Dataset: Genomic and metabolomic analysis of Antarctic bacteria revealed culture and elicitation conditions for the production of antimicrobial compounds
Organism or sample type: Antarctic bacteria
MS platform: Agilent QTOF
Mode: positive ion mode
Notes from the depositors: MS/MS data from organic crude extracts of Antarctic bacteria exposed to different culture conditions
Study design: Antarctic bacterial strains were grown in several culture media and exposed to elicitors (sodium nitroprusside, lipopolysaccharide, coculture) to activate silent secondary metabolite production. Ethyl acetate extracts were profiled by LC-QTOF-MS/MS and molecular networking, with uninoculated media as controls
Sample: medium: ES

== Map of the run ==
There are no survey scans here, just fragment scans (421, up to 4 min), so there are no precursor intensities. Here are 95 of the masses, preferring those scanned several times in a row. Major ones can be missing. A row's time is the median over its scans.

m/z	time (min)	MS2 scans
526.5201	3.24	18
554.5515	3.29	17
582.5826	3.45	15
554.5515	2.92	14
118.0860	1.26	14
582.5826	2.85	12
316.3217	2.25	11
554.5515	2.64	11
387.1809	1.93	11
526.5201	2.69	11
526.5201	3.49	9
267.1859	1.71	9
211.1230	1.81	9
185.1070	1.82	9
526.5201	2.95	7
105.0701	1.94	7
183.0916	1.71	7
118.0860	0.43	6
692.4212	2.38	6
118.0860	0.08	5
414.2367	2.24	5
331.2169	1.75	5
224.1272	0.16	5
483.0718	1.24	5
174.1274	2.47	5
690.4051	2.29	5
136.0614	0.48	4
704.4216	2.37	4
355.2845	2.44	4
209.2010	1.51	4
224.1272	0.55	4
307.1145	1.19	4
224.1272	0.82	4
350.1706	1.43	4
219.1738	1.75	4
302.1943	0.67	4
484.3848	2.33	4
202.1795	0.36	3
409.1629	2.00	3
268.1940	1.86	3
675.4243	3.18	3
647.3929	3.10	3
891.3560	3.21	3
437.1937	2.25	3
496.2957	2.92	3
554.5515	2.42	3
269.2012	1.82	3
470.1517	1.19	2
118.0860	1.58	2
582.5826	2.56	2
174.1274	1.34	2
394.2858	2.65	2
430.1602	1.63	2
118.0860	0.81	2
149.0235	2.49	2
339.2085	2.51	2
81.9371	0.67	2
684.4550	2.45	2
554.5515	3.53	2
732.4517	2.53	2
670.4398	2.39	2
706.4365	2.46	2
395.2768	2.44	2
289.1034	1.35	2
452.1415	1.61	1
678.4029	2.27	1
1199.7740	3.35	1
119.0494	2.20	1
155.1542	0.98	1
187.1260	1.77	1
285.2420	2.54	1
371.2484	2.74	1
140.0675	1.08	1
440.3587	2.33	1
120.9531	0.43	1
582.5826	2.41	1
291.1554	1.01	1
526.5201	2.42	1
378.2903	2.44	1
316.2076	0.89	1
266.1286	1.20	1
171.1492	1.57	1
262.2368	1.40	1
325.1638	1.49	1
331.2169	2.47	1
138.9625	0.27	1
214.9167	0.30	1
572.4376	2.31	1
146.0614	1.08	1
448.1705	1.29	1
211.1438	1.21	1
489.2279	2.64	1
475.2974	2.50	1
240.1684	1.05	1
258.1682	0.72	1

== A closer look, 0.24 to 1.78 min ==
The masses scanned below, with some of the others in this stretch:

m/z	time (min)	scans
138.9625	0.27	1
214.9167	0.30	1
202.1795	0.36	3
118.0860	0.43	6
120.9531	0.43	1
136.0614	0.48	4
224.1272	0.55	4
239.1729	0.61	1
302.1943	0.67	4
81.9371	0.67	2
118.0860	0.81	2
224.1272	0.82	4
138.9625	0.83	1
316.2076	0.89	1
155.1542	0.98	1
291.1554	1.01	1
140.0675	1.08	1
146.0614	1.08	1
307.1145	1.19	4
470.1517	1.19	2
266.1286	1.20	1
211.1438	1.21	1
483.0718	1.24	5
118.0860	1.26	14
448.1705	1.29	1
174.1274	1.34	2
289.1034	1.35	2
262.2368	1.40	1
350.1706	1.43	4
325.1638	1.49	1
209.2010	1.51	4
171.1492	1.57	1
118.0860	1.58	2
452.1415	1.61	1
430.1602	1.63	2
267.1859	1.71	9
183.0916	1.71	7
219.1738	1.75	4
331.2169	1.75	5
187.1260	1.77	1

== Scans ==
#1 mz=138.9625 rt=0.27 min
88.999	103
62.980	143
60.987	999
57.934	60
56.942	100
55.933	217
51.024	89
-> Reads as inorganic or metal-containing ion.

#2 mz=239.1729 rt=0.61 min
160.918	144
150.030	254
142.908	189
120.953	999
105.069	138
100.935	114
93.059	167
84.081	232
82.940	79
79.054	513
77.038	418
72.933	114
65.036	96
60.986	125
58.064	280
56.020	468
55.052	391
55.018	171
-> Fragments with one fitting formula: 84.081 C5H10N+, 58.064 C3H8N+. Often a marker: 84.081 (lysine or pipecolate immonium); isomers are possible. No formula scored well. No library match.

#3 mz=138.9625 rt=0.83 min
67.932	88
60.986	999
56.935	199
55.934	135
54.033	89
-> Reads as inorganic or metal-containing ion.

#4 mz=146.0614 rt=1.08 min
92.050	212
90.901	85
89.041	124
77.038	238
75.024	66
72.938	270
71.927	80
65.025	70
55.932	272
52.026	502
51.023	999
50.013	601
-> Fragments with one fitting formula: 92.050 C6H6N+, 51.023 C4H3+. No formula scored well. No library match.

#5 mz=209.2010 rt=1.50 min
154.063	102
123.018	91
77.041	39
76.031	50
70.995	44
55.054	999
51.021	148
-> Composition C13H25N2+; not identified further. A better scan would help confirm this.
Chance of each structure for C13H24N2 [M+H]+:
- N,N'-dicyclohexylmethanimidamide, C(=NC1CCCCC1)NC1CCCCC1, p=0.11
- none of these, p=0.89
Annotated peaks:
- 55.054 C4H7+

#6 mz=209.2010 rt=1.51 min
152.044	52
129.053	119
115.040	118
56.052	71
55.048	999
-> Composition C13H25N2+; not identified further. A better scan would help confirm this. Much of the strong signal is not assigned to this ion.

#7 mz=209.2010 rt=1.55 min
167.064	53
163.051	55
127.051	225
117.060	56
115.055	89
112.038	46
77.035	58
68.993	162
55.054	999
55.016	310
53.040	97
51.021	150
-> Composition C13H25N2+; not identified further. A better scan would help confirm this.
Chance of each structure for C13H24N2 [M+H]+:
- N,N'-dicyclohexylmethanimidamide, C(=NC1CCCCC1)NC1CCCCC1, p=0.13
- none of these, p=0.87
Annotated peaks:
- 51.021 C4H3+
- 55.054 C4H7+

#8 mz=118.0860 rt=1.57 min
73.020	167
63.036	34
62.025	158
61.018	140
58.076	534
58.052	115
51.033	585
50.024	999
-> Composition C5H12NO2+; not identified further. A better scan would help confirm this.
Annotated peaks:
- 62.025 CH4NO2+

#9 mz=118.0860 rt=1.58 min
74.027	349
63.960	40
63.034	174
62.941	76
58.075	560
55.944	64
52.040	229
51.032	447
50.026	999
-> Composition C5H12NO2+; not identified further. Much of the strong signal is not assigned to this ion.

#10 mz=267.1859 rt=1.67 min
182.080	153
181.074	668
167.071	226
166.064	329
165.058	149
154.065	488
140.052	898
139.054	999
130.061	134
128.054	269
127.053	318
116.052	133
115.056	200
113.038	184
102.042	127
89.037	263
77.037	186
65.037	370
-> Probably not a sample metabolite as such: calcium adduct ion, CaC14H29NO+.

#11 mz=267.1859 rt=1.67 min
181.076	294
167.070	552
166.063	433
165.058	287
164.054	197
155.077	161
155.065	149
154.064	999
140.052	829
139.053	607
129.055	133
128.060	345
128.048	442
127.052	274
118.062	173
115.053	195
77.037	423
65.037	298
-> Probably not a sample metabolite as such: calcium adduct ion, CaC14H29NO+.

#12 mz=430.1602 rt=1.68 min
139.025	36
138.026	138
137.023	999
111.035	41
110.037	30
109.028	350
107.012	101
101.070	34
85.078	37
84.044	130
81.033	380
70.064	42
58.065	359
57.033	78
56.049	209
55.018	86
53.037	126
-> Fragments with one fitting formula: 58.065 C3H8N+, 57.033 C3H5O+, 56.049 C3H6N+, 55.018 C3H3O+. Tentative formulas, best first: C21H24N3O7+, score 0.29. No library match.

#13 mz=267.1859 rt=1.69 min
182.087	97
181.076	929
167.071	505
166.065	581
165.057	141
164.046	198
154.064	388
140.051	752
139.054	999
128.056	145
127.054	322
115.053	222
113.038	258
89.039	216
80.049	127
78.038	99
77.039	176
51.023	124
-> Probably not a sample metabolite as such: calcium adduct ion, CaC14H29NO+.

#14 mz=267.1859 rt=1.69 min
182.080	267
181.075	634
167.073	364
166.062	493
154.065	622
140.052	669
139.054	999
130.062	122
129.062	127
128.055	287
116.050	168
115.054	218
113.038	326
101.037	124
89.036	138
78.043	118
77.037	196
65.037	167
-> Probably not a sample metabolite as such: calcium adduct ion, CaC14H29NO+.

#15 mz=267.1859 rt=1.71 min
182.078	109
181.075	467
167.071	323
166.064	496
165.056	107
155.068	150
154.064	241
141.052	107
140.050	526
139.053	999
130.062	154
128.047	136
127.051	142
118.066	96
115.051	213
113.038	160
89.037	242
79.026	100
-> Probably not a sample metabolite as such: calcium adduct ion, CaC14H29NO+.

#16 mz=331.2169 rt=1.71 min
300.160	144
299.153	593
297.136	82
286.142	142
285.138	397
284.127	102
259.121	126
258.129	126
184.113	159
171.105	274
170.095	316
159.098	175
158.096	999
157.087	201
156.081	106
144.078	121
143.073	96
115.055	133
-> [M]+ of C23H27N2; best candidate, uncertain: CN1C(=CC2=[N+](C)c3ccccc3C2(C)C)C(C)(C)c2ccccc21.
Chance of each structure for C23H27N2 [M]+:
- CN1C(=CC2=[N+](C)c3ccccc3C2(C)C)C(C)(C)c2ccccc21, p=0.60
- none of these, p=0.40
Annotated peaks:
- 115.055 C9H7+
- 156.081 C11H10N+
- 158.096 C11H12N+
- 170.095 C12H12N+
- 258.129 C19H16N+
- 259.121 C18H15N2+

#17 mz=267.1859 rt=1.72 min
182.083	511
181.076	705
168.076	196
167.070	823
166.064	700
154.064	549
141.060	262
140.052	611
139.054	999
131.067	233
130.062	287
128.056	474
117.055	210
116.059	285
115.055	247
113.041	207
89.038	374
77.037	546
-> Probably not a sample metabolite as such: calcium adduct ion, CaC14H29NO+.

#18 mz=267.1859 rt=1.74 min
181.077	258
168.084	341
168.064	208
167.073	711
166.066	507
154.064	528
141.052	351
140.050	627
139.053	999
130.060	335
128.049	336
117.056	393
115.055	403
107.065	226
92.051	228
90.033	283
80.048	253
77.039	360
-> Probably not a sample metabolite as such: calcium adduct ion, CaC14H29NO+.

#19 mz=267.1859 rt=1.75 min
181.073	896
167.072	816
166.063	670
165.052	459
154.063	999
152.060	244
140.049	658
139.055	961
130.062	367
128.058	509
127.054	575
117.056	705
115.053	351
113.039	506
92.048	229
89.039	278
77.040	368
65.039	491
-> Probably not a sample metabolite as such: calcium adduct ion, CaC14H29NO+.

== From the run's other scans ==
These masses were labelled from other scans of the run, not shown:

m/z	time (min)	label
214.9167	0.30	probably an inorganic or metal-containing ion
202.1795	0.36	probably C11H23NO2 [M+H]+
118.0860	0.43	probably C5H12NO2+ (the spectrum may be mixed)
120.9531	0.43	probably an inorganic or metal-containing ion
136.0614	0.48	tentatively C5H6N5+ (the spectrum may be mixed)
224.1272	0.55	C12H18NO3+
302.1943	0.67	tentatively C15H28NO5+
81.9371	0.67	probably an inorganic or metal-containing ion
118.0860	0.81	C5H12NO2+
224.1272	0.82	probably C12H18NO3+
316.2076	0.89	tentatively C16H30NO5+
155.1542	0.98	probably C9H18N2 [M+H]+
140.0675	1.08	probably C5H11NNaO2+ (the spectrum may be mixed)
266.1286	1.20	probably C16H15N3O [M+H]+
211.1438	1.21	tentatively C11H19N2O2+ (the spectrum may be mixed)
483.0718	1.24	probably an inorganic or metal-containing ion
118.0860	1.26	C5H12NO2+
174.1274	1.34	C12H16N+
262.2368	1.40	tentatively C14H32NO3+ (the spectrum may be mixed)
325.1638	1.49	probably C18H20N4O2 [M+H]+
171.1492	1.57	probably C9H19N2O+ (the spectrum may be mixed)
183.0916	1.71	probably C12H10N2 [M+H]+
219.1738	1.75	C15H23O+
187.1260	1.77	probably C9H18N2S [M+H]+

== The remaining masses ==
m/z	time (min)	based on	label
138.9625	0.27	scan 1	probably an inorganic or metal-containing ion
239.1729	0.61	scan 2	no label
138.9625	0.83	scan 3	probably an inorganic or metal-containing ion
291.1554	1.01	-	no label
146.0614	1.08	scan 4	no label
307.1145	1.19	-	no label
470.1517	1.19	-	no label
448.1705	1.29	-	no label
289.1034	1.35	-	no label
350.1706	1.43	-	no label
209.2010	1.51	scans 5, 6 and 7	probably C13H25N2+
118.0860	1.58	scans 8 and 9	probably C5H12NO2+
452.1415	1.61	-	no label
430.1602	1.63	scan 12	no label
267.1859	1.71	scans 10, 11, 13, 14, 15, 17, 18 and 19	probably a calcium adduct ion
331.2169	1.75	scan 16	tentatively CN1C(=CC2=[N+](C)c3ccccc3C2(C)C)C(C)(C)c2ccccc21, C23H27N2 [M]+, usually a lab contaminant